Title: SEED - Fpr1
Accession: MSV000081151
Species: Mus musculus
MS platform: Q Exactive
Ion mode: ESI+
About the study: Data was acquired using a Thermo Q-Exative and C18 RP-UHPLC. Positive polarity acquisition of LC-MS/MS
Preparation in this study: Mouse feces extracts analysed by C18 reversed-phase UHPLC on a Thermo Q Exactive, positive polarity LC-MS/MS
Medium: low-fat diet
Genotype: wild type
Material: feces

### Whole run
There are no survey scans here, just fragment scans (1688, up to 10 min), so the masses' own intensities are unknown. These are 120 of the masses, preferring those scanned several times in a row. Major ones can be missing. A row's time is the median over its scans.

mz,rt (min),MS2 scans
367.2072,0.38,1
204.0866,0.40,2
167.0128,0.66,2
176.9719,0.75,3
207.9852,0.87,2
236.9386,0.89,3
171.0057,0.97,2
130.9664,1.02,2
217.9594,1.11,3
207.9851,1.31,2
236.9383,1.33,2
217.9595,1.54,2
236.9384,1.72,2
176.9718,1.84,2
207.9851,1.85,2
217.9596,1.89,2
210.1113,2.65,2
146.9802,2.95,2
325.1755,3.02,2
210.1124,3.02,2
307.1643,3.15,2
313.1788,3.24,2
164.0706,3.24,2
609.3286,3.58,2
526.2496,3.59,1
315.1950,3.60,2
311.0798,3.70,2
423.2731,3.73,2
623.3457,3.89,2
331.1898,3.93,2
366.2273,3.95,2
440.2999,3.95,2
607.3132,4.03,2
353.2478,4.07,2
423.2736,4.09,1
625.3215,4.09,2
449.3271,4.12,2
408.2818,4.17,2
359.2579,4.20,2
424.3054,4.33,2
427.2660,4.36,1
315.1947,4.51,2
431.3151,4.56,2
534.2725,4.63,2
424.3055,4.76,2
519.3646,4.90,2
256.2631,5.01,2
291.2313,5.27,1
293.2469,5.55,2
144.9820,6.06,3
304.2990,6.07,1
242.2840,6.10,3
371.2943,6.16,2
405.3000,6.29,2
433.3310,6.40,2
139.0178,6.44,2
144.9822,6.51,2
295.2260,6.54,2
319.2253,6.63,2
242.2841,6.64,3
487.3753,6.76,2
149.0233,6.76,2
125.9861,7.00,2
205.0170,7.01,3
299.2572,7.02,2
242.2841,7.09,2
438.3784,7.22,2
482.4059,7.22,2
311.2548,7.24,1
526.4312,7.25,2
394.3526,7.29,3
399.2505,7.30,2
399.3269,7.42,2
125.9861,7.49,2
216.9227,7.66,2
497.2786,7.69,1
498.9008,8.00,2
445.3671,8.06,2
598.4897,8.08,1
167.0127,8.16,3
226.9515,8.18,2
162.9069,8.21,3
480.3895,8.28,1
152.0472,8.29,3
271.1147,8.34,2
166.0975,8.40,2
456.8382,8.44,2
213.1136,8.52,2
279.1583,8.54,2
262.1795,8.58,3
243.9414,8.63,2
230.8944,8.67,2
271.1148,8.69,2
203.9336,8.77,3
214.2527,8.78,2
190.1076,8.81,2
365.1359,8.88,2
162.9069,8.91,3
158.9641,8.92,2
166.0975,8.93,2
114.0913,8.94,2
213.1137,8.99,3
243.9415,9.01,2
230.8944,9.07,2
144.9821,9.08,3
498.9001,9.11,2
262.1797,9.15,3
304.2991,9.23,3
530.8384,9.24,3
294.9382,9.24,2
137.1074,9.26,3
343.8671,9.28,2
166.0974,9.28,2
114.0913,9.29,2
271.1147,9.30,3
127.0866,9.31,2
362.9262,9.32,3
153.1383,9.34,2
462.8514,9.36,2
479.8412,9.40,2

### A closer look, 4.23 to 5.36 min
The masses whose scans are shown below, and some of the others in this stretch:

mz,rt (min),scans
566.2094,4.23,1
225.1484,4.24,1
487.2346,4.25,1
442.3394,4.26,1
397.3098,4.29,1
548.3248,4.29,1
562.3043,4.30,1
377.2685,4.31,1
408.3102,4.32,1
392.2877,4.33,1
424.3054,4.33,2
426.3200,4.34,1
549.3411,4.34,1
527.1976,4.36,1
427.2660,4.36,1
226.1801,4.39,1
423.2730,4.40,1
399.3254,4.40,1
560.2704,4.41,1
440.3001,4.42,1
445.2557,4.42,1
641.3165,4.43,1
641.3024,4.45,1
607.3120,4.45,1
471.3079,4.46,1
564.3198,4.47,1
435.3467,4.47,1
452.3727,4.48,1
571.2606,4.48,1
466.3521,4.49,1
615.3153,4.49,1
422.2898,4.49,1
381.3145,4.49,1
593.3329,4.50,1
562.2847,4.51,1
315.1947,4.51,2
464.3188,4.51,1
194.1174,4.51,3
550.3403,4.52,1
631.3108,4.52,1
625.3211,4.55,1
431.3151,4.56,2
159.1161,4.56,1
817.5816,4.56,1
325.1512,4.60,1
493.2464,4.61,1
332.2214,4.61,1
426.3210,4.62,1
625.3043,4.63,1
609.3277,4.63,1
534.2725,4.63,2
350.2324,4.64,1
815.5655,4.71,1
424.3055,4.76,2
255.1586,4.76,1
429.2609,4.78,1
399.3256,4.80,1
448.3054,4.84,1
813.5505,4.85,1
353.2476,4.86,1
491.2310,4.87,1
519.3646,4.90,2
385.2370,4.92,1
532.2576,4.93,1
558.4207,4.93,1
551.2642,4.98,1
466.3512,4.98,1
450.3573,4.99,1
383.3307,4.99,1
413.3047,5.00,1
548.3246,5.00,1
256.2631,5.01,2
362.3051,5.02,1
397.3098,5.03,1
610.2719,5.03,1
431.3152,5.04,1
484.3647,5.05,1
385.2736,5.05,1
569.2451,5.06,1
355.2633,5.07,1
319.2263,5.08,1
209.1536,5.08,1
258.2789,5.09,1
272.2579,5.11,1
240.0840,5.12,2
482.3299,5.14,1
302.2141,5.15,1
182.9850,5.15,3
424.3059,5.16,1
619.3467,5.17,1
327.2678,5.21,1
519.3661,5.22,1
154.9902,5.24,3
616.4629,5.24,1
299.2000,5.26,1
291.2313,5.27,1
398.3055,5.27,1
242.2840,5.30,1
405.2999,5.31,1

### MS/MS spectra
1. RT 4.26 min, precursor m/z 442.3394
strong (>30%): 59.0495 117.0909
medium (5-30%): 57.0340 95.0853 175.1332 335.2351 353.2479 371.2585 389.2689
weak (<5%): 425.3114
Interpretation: Tentatively PPG (7), CC(O)COC(C)COC(C)COC(C)COC(C)COC(C)COC(C)CO (C21H44O8, [M+NH4]+). This scan alone may not settle the call. Estimated probability 0.68.
Possible structures for C21H44O8 [M+NH4]+ (probability): PPG (7), CC(O)COC(C)COC(C)COC(C)COC(C)COC(C)COC(C)CO, p=68%; none of these, p=32%
Peak formulas, by exact mass: 57.0340: C3H5O+; 59.0495: C3H7O+; 95.0853: C7H11+; 117.0909: C6H13O2+; 175.1332: C9H19O3+

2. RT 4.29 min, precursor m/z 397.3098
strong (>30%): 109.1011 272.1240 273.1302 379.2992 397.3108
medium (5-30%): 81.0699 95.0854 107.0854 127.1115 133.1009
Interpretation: Ion formula C27H41O2+; adduct and structure open. Estimated probability 0.97. Class: Steroids and steroid derivatives.
Peak formulas, by exact mass: 81.0699: C6H9+; 95.0854: C7H11+; 107.0854: C8H11+; 109.1011: C8H13+; 127.1115: C8H15O+; 133.1009: C10H13+; 379.2992: C27H39O+; 397.3108: precursor

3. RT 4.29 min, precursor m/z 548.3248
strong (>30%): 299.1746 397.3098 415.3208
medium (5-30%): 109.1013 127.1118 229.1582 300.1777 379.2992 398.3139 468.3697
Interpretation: Ion formula probably C27H50NO8S+.

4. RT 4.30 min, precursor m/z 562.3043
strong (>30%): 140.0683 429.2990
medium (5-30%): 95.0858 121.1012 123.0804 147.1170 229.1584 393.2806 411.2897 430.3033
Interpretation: C27H48NO9S+; most likely C27H44O9S as [M+NH4]+. No structure assigned.

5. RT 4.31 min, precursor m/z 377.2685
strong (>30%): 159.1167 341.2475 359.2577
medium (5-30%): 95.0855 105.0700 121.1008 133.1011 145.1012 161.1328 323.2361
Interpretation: Tentatively Norcholic acid, CC(CC(=O)O)C1CCC2C3C(O)CC4CC(O)CCC4(C)C3CC(O)C12C (C23H38O5, [M+H-H2O]+). Estimated probability 0.57.
Possible structures (probability): Norcholic acid, CC(CC(=O)O)C1CCC2C3C(O)CC4CC(O)CCC4(C)C3CC(O)C12C as [M+H-H2O]+, p=57%; Noravicholic acid, CC(CC(=O)O)C1C(O)CC2C3C(O)CC4CC(O)CCC4(C)C3CCC21C as [M+H-H2O]+, p=6%; CC(CC(=O)O)C1CCC2C3C=CC4CC(O)CCC4(C)C3CC(O)C12C as [M+H]+, p=5%; Norhyocholic acid, CC(CC(=O)O)C1CCC2C3C(O)C(O)C4CC(O)CCC4(C)C3CCC12C as [M+H-H2O]+, p=3%; none of these, p=29%
Peak formulas, by exact mass: 95.0855: C7H11+; 105.0700: C8H9+; 121.1008: C9H13+; 133.1011: C10H13+; 145.1012: C11H13+; 159.1167: C12H15+; 161.1328: C12H17+; 323.2361: C23H31O+; 341.2475: C23H33O2+; 359.2577: C23H35O3+

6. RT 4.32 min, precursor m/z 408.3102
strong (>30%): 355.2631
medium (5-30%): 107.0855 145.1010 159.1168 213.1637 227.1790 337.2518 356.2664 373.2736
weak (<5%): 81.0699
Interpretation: Tentatively 7alpha-hydroxy-3-oxo-5beta-cholan-24-oate, CC(CCC(=O)O)C1CCC2C3C(O)CC4CC(=O)CCC4(C)C3CCC12C or a related isomer (C24H38O4, [M+NH4]+). Estimated probability 0.69.
Peak formulas, by exact mass: 81.0699: C6H9+; 107.0855: C8H11+; 145.1010: C11H13+; 159.1168: C12H15+; 213.1637: C16H21+; 337.2518: C24H33O+; 355.2631: C24H35O2+; 373.2736: C24H37O3+

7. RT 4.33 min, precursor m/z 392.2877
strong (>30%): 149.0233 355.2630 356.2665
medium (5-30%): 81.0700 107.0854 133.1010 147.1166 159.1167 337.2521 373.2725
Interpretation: Likely 12-Ketolithocholic acid, CC(CCC(=O)O)C1CCC2C3CCC4CC(O)CCC4(C)C3CC(=O)C12C or a close isomer (C24H38O4, [M+H]+). Estimated probability 0.78. Class: Steroids and steroid derivatives. What was isolated is the M+1 isotope of that ion.

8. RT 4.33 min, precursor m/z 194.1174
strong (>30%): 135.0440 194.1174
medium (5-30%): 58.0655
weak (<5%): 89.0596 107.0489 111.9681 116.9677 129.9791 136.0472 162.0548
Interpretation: Tentatively (4-carboxyphenyl)methyl-trimethylazanium, C[N+](C)(C)Cc1ccc(C(=O)O)cc1 (C11H16NO2, [M]+). Estimated probability 0.57.
Possible structures for C11H16NO2 [M]+ (probability): (4-carboxyphenyl)methyl-trimethylazanium, C[N+](C)(C)Cc1ccc(C(=O)O)cc1, p=57%; (3-carboxyphenyl)methyl-trimethylazanium, C[N+](C)(C)Cc1cccc(C(=O)O)c1, p=6%; none of these, p=37%
Peak formulas, by exact mass: 58.0655: C3H8N+; 135.0440: C8H7O2+; 194.1174: precursor

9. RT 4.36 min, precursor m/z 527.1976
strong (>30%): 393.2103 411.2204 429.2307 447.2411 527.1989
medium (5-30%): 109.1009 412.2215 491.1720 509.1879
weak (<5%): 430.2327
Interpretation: Losses from the precursor: H2O to 509.1879, SO3 to 447.2411. Fragments with one fitting formula: 109.1009 C8H13+.

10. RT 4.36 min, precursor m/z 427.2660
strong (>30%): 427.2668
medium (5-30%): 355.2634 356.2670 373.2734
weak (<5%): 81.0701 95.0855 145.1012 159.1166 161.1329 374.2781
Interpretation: Ion formula C21H40NaO7+; adduct and structure open. Another ion of the same compound would help confirm this.

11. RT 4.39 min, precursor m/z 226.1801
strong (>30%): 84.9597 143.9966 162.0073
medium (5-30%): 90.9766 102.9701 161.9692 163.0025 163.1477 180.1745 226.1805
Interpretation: Ion formula probably C13H24NO2+. This scan alone may not settle the call. Some main peaks are unassigned, so the spectrum may be mixed.

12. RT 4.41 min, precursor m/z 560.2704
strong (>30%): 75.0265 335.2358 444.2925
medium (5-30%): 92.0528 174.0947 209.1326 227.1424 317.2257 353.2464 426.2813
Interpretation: Ion formula probably C27H46NO7S2+. Estimated probability 0.67.
Possible structures for C27H45NO7S2 [M+H]+ (probability): CSCCNC(=O)CCC(C)C1CCC2C3C(=O)CC4CC(OS(=O)(=O)O)CCC4(C)C3CC(O)C12C (in silico), p=12%; none of these, p=88%
Peak formulas, by exact mass: 75.0265: C3H7S+; 92.0528: C3H10NS+; 174.0947: C8H16NOS+; 209.1326: C16H17+; 227.1424: C16H19O+; 317.2257: C24H29+; 335.2358: C24H31O+; 353.2464: C24H33O2+; 426.2813: C24H42O4S+•

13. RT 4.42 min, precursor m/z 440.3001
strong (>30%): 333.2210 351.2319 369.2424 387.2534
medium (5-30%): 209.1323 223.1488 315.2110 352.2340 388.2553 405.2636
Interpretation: C24H42NO6+; most likely C24H38O6 as [M+NH4]+. No structure assigned. Estimated probability 0.88.
Possible structures for C24H38O6 [M+NH4]+ (probability): CC(CCC(=O)O)C1CCC2C3C(=O)C(O)C4CC(O)CCC4(C)C3CC(O)C12C, p=15%; CC(CCC(=O)O)C1CCC2C3C(O)CC4CC(O)CCC4(C)C3C(=O)C(O)C12C, p=11%; CC(CCC(=O)O)C1CCC2C3C(O)CC4CC(=O)C(O)CC4(C)C3CC(O)C12C, p=5%; none of these, p=69%
Peak formulas, by exact mass: 209.1323: C16H17+; 223.1488: C17H19+; 351.2319: C24H31O2+; 369.2424: C24H33O3+; 387.2534: C24H35O4+; 405.2636: C24H37O5+

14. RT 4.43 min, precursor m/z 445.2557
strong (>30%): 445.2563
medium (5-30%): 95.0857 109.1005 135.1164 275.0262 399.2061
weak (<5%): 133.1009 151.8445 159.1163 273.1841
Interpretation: Comes out with scan 13, and the two masses fit one molecule, C24H38O6, as [M+NH4]+ there and [M+Na]+ here. So this ion is probably C24H38NaO6+.
Peak formulas, by exact mass: 95.0857: C7H11+; 109.1005: C8H13+; 133.1009: C10H13+; 135.1164: C10H15+; 159.1163: C12H15+; 273.1841: C18H25O2+; 445.2563: precursor

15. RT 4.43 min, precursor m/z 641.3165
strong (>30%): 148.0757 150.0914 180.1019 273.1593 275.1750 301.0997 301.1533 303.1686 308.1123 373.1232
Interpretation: Fragments with one fitting formula: 150.0914 C9H12NO+.

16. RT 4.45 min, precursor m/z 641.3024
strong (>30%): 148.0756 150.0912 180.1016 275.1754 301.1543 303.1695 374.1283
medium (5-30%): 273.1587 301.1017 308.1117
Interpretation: Fragments with one fitting formula: 150.0912 C9H12NO+.

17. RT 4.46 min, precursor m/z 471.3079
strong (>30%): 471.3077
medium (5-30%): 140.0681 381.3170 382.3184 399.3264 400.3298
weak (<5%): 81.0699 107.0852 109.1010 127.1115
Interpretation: Ion formula probably C27H44NaO5+. Estimated probability 0.69.
Possible structures for C27H44O5 [M+Na]+ (probability): CC(=CCCC(C)C1CCC2C3C(O)CC4CC(O)CCC4(C)C3CC(O)C12C)C(=O)O, p=14%; 2-Deoxyecdysone, CC(C(O)CCC(C)(C)O)C1CCC2(O)C3=CC(=O)C4CC(O)CCC4(C)C3CCC12C, p=6%; none of these, p=80%
Peak formulas, by exact mass: 81.0699: C6H9+; 107.0852: C8H11+; 109.1010: C8H13+; 127.1115: C8H15O+; 471.3077: precursor

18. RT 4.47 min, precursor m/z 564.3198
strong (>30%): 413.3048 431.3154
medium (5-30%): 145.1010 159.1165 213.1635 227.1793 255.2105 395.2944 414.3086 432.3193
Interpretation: C27H50NO9S+; most likely C27H46O9S as [M+NH4]+. No structure assigned.

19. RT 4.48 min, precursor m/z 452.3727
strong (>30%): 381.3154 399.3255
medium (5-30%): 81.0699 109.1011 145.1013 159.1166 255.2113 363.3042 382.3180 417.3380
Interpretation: C27H50NO4+; most likely C27H46O4 as [M+NH4]+. No structure assigned. Estimated probability 0.97.
Possible structures for C27H46O4 [M+NH4]+ (probability): 3alpha,7alpha,12alpha-trihydroxy-5beta-cholestan-26-al, CC(C=O)CCCC(C)C1CCC2C3C(O)CC4CC(O)CCC4(C)C3CC(O)C12C, p=12%; 5-Cholestene-3beta,7alpha,12alpha,25-tetrol, CC(CCCC(C)(C)O)C1CCC2C3C(O)C=C4CC(O)CCC4(C)C3CC(O)C12C, p=4%; CC(CCC(O)C(C)(C)O)C1CCC2C3C(O)CC4CC(=O)CCC4(C)C3CCC12C, p=3%; none of these, p=81%
Peak formulas, by exact mass: 81.0699: C6H9+; 109.1011: C8H13+; 145.1013: C11H13+; 159.1166: C12H15+; 363.3042: C27H39+; 381.3154: C27H41O+; 399.3255: C27H43O2+; 417.3380: C27H45O3+

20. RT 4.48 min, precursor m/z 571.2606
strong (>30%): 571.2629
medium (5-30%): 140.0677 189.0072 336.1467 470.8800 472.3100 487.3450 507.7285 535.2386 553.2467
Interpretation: Ion formula probably C34H36FN2O5+.

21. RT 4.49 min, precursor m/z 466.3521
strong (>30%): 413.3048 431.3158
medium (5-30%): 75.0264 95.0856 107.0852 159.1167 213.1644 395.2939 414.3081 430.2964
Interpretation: C27H48NO5+; most likely C27H44O5 as [M+NH4]+. No structure assigned. Estimated probability 0.81.
Peak formulas, by exact mass: 95.0856: C7H11+; 107.0852: C8H11+; 159.1167: C12H15+; 213.1644: C16H21+; 395.2939: C27H39O2+; 413.3048: C27H41O3+; 431.3158: C27H43O4+

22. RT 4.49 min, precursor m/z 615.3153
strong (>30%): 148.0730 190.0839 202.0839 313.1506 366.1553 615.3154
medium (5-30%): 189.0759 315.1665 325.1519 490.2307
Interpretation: Tentatively Urobilinogen, CCC1=C(C)C(Cc2[nH]c(Cc3[nH]c(CC4NC(=O)C(C)=C4CC)c(C)c3CCC(=O)O)c(CCC(=O)O)c2C)NC1=O (C33H44N4O6, [M+Na]+). Estimated probability 0.63.
Possible structures for C33H44N4O6 [M+Na]+ (probability): Urobilinogen, CCC1=C(C)C(Cc2[nH]c(Cc3[nH]c(CC4NC(=O)C(C)=C4CC)c(C)c3CCC(=O)O)c(CCC(=O)O)c2C)NC1=O, p=63%; CCC1=C(C)C(Cc2[nH]c(Cc3[nH]c(CC4NC(=O)C(CC)=C4C)c(C)c3CCC(=O)O)c(CCC(=O)O)c2C)NC1=O, p=4%; none of these, p=33%
Peak formulas, by exact mass: 148.0730: C7H11NNaO+; 189.0759: C8H13O5+; 190.0839: C9H13NNaO2+; 202.0839: C10H13NNaO2+; 313.1506: C13H21N4O5+; 366.1553: C19H23N2NaO4+•; 490.2307: C26H33N3NaO5+; 615.3154: precursor

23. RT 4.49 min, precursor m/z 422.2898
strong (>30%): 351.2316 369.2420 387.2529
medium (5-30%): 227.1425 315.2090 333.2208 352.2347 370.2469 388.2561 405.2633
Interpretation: Tentatively 3a-7,12-diketo-cholanic-acid, CC(CCC(=O)O)C1CCC2C3C(=O)CC4CC(O)CCC4(C)C3CC(=O)C12C or a related isomer (C24H36O5, [M+NH4]+). Estimated probability 0.64.
Possible structures for C24H36O5 [M+NH4]+ (probability): 3a-7,12-diketo-cholanic-acid, CC(CCC(=O)O)C1CCC2C3C(=O)CC4CC(O)CCC4(C)C3CC(=O)C12C, p=30%; 3alpha-Hydroxy-1,7-dioxo-5beta-cholan-24-oic Acid, CC(CCC(=O)O)C1CCC2C3C(=O)CC4CC(O)CC(=O)C4(C)C3CCC12C, p=5%; CC(CCC(=O)O)C1CCC2C3CC(=O)C4CC(=O)CCC4(C)C3CC(O)C12C, p=3%; none of these, p=62%
Peak formulas, by exact mass: 227.1425: C16H19O+; 333.2208: C24H29O+; 351.2316: C24H31O2+; 369.2420: C24H33O3+; 387.2529: C24H35O4+; 405.2633: C24H37O5+

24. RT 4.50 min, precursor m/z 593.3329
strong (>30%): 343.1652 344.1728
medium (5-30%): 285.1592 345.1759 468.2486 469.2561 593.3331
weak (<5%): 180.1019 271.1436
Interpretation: Comes out with scan 22, and together they fit one molecule, C33H44N4O6, as [M+Na]+ there and [M+H]+ here. That would make the ion C33H45N4O6+.
Possible structures for C33H44N4O6 [M+H]+ (probability): CCC1=C(C)C(Cc2[nH]c(C=C3N=C(CC4NC(=O)C(C)C4CC)C(C)=C3CCC(=O)O)c(CCC(=O)O)c2C)NC1=O (in silico), p=16%; none of these, p=84%
Peak formulas, by exact mass: 285.1592: C17H21N2O2+; 343.1652: C19H23N2O4+; 344.1728: C19H24N2O4+•; 468.2486: C26H34N3O5+; 593.3331: precursor

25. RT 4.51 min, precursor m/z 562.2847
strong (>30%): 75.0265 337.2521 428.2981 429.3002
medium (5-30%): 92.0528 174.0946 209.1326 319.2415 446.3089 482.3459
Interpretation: C27H48NO7S2+; most likely C27H47NO7S2 as [M+H]+. No structure assigned. Estimated probability 0.74. Class: Steroids and steroid derivatives.
Possible structures for C27H47NO7S2 [M+H]+ (probability): CSCCNC(=O)CCC(C)C1CCC2C3C(O)CC4CC(OS(=O)(=O)O)CCC4(C)C3CC(O)C12C (in silico), p=12%; CSCCNC(=O)CCC(C)C1CCC2C3C(OS(=O)(=O)O)CC4CC(O)CCC4(C)C3CC(O)C12C (in silico), p=4%; none of these, p=84%
Peak formulas, by exact mass: 75.0265: C3H7S+; 92.0528: C3H10NS+; 174.0946: C8H16NOS+; 209.1326: C16H17+; 319.2415: C24H31+; 337.2521: C24H33O+; 482.3459: C27H48NO6+

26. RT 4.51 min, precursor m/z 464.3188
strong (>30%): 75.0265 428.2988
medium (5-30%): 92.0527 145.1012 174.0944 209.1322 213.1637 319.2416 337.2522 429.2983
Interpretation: Tentatively CSCCNC(=O)CCC(C)C1CCC2C3C(O)CC4CC(O)CCC4(C)C3CC(O)C12C (C27H47NO4S, [M+H-H2O]+). Estimated probability 0.56.
Possible structures for C27H47NO4S [M+H-H2O]+ (probability): CSCCNC(=O)CCC(C)C1CCC2C3C(O)CC4CC(O)CCC4(C)C3CC(O)C12C, p=56%; CSCCNC(=O)CCC(C)C1CCC2C3C(O)C(O)C4CC(O)CCC4(C)C3CCC12C, p=9%; none of these, p=35%
Peak formulas, by exact mass: 75.0265: C3H7S+; 92.0527: C3H10NS+; 145.1012: C11H13+; 174.0944: C8H16NOS+; 209.1322: C16H17+; 213.1637: C16H21+; 319.2416: C24H31+; 337.2522: C24H33O+; 428.2988: C27H42NOS+

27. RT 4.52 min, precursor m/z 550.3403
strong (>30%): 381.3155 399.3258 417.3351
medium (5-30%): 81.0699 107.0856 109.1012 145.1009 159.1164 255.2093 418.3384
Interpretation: Ion formula C27H52NO8S+; adduct and structure open.

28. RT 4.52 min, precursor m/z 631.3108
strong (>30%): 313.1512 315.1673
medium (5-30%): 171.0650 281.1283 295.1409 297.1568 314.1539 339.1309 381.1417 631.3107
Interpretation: Ion formula probably C33H44N4NaO7+. Estimated probability 0.63.
Peak formulas, by exact mass: 281.1283: C17H17N2O2+; 631.3107: precursor

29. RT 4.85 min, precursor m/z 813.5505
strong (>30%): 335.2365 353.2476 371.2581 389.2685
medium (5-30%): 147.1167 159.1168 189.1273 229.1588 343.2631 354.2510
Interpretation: Ion formula C48H77O10+; adduct and structure open. Estimated probability 0.92.
Peak formulas, by exact mass: 147.1167: C11H15+; 159.1168: C12H15+; 189.1273: C13H17O+; 229.1588: C16H21O+; 335.2365: C24H31O+; 343.2631: C23H35O2+; 353.2476: C24H33O2+; 371.2581: C24H35O3+; 389.2685: C24H37O4+

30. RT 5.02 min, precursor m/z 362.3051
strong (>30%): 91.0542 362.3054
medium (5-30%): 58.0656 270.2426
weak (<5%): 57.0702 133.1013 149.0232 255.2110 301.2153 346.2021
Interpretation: Ion formula C23H40NO2+; adduct and structure open. Estimated probability 1.00.
Peak formulas, by exact mass: 58.0656: C3H8N+; 91.0542: C7H7+; 270.2426: C16H32NO2+; 362.3054: precursor

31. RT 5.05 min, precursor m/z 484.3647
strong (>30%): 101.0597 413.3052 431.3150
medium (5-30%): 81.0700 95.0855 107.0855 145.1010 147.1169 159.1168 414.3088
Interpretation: C27H50NO6+; most likely C27H46O6 as [M+NH4]+. No structure assigned. Estimated probability 0.91. Class: Steroids and steroid derivatives.
Possible structures for C27H46O6 [M+NH4]+ (probability): CC(CCC(O)C(C)C(=O)O)C1CCC2C3C(O)CC4CC(O)CCC4(C)C3CC(O)C12C, p=13%; CC(CCCC(C)(O)C(=O)O)C1CCC2C3C(O)CC4CC(O)CCC4(C)C3CC(O)C12C, p=11%; CC(CCC(O)C(C)C(=O)O)C1C(O)CC2C3C(O)CC4CC(O)CCC4(C)C3CCC21C, p=3%; none of these, p=73%
Peak formulas, by exact mass: 81.0700: C6H9+; 95.0855: C7H11+; 101.0597: C5H9O2+; 107.0855: C8H11+; 145.1010: C11H13+; 147.1169: C11H15+; 159.1168: C12H15+; 413.3052: C27H41O3+; 431.3150: C27H43O4+

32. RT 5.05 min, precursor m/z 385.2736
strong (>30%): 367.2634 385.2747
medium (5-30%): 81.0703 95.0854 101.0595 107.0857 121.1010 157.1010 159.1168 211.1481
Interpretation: Ion formula C25H37O3+; adduct and structure open. Estimated probability 1.00.
Peak formulas, by exact mass: 81.0703: C6H9+; 95.0854: C7H11+; 101.0595: C5H9O2+; 107.0857: C8H11+; 121.1010: C9H13+; 157.1010: C12H13+; 159.1168: C12H15+; 211.1481: C16H19+; 367.2634: C25H35O2+; 385.2747: precursor

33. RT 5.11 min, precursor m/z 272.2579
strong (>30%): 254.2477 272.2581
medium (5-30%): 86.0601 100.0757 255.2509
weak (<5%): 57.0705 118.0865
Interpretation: C16H34NO2+; most likely C16H33NO2 as [M+H]+. No structure assigned. Estimated probability 0.81.
Possible structures for C16H33NO2 [M+H]+ (probability): CCCCCCCCCCCCN1CCOC(O)C1 (in silico), p=11%; none of these, p=89%
Peak formulas, by exact mass: 86.0601: C4H8NO+; 100.0757: C5H10NO+; 254.2477: C16H32NO+; 272.2581: precursor

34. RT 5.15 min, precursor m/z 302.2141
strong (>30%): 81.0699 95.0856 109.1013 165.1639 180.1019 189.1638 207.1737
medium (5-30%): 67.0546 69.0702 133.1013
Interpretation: Ion formula probably C16H32NO2S+. This scan alone may not settle the call. Estimated probability 0.77.
Peak formulas, by exact mass: 67.0546: C5H7+; 69.0702: C5H9+; 81.0699: C6H9+; 95.0856: C7H11+; 109.1013: C8H13+; 133.1013: C10H13+; 165.1639: C12H21+; 189.1638: C14H21+; 207.1737: C14H23O+

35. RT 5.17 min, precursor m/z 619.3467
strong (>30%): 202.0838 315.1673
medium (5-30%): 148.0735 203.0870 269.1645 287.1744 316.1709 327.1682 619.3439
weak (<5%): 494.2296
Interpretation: Likely Stercobilinogen, CCC1C(=O)NC(Cc2[nH]c(Cc3[nH]c(CC4NC(=O)C(C)C4CC)c(C)c3CCC(=O)O)c(CCC(=O)O)c2C)C1C (C33H48N4O6, [M+Na]+). Estimated probability 0.76.
Possible structures for C33H48N4O6 [M+Na]+ (probability): Stercobilinogen, CCC1C(=O)NC(Cc2[nH]c(Cc3[nH]c(CC4NC(=O)C(C)C4CC)c(C)c3CCC(=O)O)c(CCC(=O)O)c2C)C1C, p=76%; none of these, p=24%
Peak formulas, by exact mass: 148.0735: C7H11NNaO+; 202.0838: C10H13NNaO2+; 269.1645: C17H21N2O+; 287.1744: C17H23N2O2+; 327.1682: C17H24N2NaO3+; 619.3439: precursor

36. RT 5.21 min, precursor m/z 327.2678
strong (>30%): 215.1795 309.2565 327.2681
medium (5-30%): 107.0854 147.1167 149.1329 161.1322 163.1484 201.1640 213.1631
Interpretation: Ion formula C23H35O+; adduct and structure open. Estimated probability 1.00.
Peak formulas, by exact mass: 107.0854: C8H11+; 147.1167: C11H15+; 149.1329: C11H17+; 161.1322: C12H17+; 163.1484: C12H19+; 201.1640: C15H21+; 213.1631: C16H21+; 215.1795: C16H23+; 309.2565: C23H33+; 327.2681: precursor

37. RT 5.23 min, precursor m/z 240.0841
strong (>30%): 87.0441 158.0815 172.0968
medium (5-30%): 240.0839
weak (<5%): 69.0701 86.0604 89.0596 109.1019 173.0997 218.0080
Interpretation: Ion formula probably C9H15NNaO5+. Another ion of the same compound would help confirm this. Estimated probability 0.88.
Peak formulas, by exact mass: 87.0441: C4H7O2+; 89.0596: C4H9O2+; 158.0815: C7H12NO3+; 172.0968: C8H14NO3+; 240.0839: precursor

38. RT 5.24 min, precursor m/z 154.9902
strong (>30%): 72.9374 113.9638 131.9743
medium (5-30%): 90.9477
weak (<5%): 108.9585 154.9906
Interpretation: Reads as inorganic or metal-containing ion. Estimated probability 0.80.

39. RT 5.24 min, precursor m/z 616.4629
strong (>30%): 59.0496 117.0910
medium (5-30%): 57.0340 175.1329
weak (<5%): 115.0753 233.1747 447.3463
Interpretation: Likely PPG (10), CC(O)COC(C)COC(C)COC(C)COC(C)COC(C)COC(C)COC(C)COC(C)COC(C)CO (C30H62O11, [M+NH4]+). Estimated probability 0.81.
Possible structures for C30H62O11 [M+NH4]+ (probability): PPG (10), CC(O)COC(C)COC(C)COC(C)COC(C)COC(C)COC(C)COC(C)COC(C)COC(C)CO, p=81%; CC(O)COC(C)COC(C)COC(C)COC(C)COCC(C)OCC(C)OCC(C)OCC(C)OCC(C)O, p=6%; none of these, p=13%
Peak formulas, by exact mass: 57.0340: C3H5O+; 59.0496: C3H7O+; 115.0753: C6H11O2+; 117.0910: C6H13O2+; 175.1329: C9H19O3+; 233.1747: C12H25O4+

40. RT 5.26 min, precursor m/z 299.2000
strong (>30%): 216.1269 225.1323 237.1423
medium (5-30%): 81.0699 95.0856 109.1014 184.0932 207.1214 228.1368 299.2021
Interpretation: Ion formula probably C20H27O2+. This scan alone may not settle the call. Some main peaks are unassigned, so the spectrum may be mixed.

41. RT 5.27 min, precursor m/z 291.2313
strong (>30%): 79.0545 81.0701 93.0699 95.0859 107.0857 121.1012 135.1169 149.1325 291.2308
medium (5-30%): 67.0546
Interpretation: Level 3: related to FA 18:4 ethyl ester, with -CH2 (-14.0157 Da). Ion C19H31O2+, neutral C19H30O2. Suggests one CH2 fewer (demethylated form or lower homolog). The link is tentative.
Peak formulas, by exact mass: 67.0546: C5H7+; 79.0545: C6H7+; 81.0701: C6H9+; 93.0699: C7H9+; 95.0859: C7H11+; 107.0857: C8H11+; 121.1012: C9H13+; 135.1169: C10H15+; 149.1325: C11H17+; 291.2308: precursor

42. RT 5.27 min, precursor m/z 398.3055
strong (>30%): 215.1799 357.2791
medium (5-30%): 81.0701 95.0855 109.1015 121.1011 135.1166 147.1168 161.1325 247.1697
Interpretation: Ion formula probably C26H40NO2+. Estimated probability 0.65.
Peak formulas, by exact mass: 81.0701: C6H9+; 95.0855: C7H11+; 109.1015: C8H13+; 121.1011: C9H13+; 135.1166: C10H15+; 147.1168: C11H15+; 161.1325: C12H17+; 215.1799: C16H23+; 247.1697: C16H23O2+; 357.2791: C24H37O2+

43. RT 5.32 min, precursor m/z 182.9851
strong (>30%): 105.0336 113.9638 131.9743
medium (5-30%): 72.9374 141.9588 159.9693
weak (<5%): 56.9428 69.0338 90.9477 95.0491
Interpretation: Reads as inorganic or metal-containing ion. Estimated probability 0.80.

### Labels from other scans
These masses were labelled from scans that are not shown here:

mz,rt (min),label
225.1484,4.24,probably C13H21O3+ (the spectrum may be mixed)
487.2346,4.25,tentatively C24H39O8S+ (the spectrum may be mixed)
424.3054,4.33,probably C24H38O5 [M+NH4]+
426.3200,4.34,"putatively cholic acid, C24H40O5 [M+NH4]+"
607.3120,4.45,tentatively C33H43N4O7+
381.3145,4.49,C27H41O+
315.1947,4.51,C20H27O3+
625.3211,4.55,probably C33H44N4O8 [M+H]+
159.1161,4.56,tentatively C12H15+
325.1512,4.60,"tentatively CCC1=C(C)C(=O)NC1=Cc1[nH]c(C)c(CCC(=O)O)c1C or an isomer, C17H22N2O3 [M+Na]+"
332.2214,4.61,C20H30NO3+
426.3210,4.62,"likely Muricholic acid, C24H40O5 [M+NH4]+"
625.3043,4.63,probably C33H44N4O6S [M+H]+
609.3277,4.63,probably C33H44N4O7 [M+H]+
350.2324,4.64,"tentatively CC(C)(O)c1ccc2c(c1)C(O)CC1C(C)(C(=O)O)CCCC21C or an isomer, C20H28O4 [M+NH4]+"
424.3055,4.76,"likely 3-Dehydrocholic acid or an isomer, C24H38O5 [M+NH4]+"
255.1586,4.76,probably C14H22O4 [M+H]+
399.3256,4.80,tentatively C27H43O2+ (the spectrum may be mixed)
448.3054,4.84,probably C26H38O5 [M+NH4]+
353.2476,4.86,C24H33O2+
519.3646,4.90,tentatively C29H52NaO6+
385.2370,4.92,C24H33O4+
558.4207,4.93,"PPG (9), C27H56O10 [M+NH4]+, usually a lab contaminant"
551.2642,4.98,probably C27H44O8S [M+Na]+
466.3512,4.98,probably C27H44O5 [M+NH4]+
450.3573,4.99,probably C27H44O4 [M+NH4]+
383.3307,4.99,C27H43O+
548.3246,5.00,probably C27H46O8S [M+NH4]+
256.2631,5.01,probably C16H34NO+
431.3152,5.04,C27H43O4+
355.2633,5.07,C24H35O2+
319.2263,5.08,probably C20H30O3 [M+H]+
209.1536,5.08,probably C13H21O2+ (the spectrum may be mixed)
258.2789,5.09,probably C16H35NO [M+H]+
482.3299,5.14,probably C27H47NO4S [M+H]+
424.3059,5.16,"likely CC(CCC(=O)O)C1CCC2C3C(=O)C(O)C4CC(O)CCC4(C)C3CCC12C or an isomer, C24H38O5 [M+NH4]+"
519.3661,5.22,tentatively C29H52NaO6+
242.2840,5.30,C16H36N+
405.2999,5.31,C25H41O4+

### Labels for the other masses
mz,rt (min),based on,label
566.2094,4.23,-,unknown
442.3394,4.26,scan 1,"tentatively PPG (7), C21H44O8 [M+NH4]+, usually a lab contaminant"
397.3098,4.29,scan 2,C27H41O2+
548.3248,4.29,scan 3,tentatively C27H50NO8S+
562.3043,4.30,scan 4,probably C27H44O9S [M+NH4]+
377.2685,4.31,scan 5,"tentatively Norcholic acid, C23H38O5 [M+H-H2O]+"
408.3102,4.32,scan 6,"tentatively 7alpha-hydroxy-3-oxo-5beta-cholan-24-oate or an isomer, C24H38O4 [M+NH4]+"
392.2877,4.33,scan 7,perhaps an isotope peak of C24H39O4+
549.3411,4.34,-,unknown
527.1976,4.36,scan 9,unknown
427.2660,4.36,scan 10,probably C21H40NaO7+
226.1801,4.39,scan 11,tentatively C13H24NO2+ (the spectrum may be mixed)
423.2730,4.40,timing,probably [M+H]+ of the molecule that gives 440.3001 (C24H38O6)
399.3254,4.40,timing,probably [M+H-2H2O]+ of the molecule that gives 452.3727 (C27H46O4)
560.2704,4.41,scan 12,tentatively C27H46NO7S2+
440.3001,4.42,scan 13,probably C24H38O6 [M+NH4]+
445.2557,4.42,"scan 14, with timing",probably [M+Na]+ of the molecule that gives 440.3001 (C24H38O6)
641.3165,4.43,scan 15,unknown
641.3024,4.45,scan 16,unknown
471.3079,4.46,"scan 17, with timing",probably [M+Na]+ of the molecule that gives 466.3521 (C27H44O5)
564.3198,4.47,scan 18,probably C27H46O9S [M+NH4]+
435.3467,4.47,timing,probably [M+H]+ of the molecule that gives 452.3727 (C27H46O4)
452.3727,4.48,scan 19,probably C27H46O4 [M+NH4]+
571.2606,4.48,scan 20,tentatively C34H36FN2O5+
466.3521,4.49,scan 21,probably C27H44O5 [M+NH4]+
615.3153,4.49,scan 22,"tentatively Urobilinogen, C33H44N4O6 [M+Na]+"
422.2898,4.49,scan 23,"tentatively 3a-7,12-diketo-cholanic-acid or an isomer, C24H36O5 [M+NH4]+"
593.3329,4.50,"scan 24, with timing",probably [M+H]+ of the molecule that gives 615.3153 (tentatively Urobilinogen)
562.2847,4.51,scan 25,probably C27H47NO7S2 [M+H]+
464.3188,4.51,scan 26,"tentatively CSCCNC(=O)CCC(C)C1CCC2C3C(O)CC4CC(O)CCC4(C)C3CC(O)C12C, C27H47NO4S [M+H-H2O]+"
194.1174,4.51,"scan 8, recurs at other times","tentatively (4-carboxyphenyl)methyl-trimethylazanium, C11H16NO2 [M]+, usually a lab contaminant (perhaps background, or a peak's tail)"
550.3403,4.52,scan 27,probably C27H52NO8S+
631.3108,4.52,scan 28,tentatively C33H44N4NaO7+
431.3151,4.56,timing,probably [M+H-H2O]+ of the molecule that gives 466.3521 (C27H44O5)
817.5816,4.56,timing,probably [2M+H]+ of the molecule that gives 426.3210 (likely Muricholic acid)
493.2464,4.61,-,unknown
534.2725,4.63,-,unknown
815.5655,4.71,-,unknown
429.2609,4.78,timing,probably [M+Na]+ of the molecule that gives 424.3055 (likely 3-Dehydrocholic acid or an isomer)
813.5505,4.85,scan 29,C48H77O10+
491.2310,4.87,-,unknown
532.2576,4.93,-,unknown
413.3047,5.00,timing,probably [M+H-2H2O]+ of the molecule that gives 466.3512 (C27H44O5)
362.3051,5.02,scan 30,C23H40NO2+
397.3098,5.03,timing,probably [M+H-2H2O]+ of the molecule that gives 450.3573 (C27H44O4)
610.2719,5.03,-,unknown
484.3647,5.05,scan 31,probably C27H46O6 [M+NH4]+
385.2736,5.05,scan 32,C25H37O3+
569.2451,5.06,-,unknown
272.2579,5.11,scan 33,probably C16H33NO2 [M+H]+
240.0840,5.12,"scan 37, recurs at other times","tentatively C9H15NNaO5+ (perhaps background, or a peak's tail)"
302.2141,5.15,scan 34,tentatively C16H32NO2S+
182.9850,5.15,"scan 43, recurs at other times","probably an inorganic or metal-containing ion (perhaps background, or a peak's tail)"
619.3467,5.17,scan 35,"likely Stercobilinogen, C33H48N4O6 [M+Na]+"
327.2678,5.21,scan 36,C23H35O+
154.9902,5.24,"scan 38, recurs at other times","probably an inorganic or metal-containing ion (perhaps background, or a peak's tail)"
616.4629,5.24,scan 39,"likely PPG (10), C30H62O11 [M+NH4]+, usually a lab contaminant"
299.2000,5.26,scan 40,tentatively C20H27O2+ (the spectrum may be mixed)
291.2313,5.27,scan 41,C19H31O2+
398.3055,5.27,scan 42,tentatively C26H40NO2+

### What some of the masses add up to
- At 4.42 min, 3 masses probably come from one molecule, C24H38O6: 440.3001 [M+NH4]+, 423.2730 [M+H]+ and 445.2557 [M+Na]+.
- At 4.48 min, 3 masses probably come from one molecule, C27H46O4: 452.3727 [M+NH4]+, 435.3467 [M+H]+ and 399.3254 [M+H-2H2O]+.
- At 4.49 min, 3 masses probably come from one molecule, C27H44O5: 466.3521 [M+NH4]+, 471.3079 [M+Na]+ and 431.3151 [M+H-H2O]+.
- At 4.49 min, 2 masses probably come from one molecule, tentatively Urobilinogen (C33H44N4O6): 615.3153 [M+Na]+ and 593.3329 [M+H]+.
- At 4.62 min, 2 masses probably come from one molecule, likely Muricholic acid (C24H40O5): 426.3210 [M+NH4]+ and 817.5816 [2M+H]+.
- At 4.76 min, 2 masses probably come from one molecule, likely 3-Dehydrocholic acid or an isomer (C24H38O5): 424.3055 [M+NH4]+ and 429.2609 [M+Na]+.
- At 4.98 min, 2 masses probably come from one molecule, C27H44O5: 466.3512 [M+NH4]+ and 413.3047 [M+H-2H2O]+.
- At 4.99 min, 2 masses probably come from one molecule, C27H44O4: 450.3573 [M+NH4]+ and 397.3098 [M+H-2H2O]+.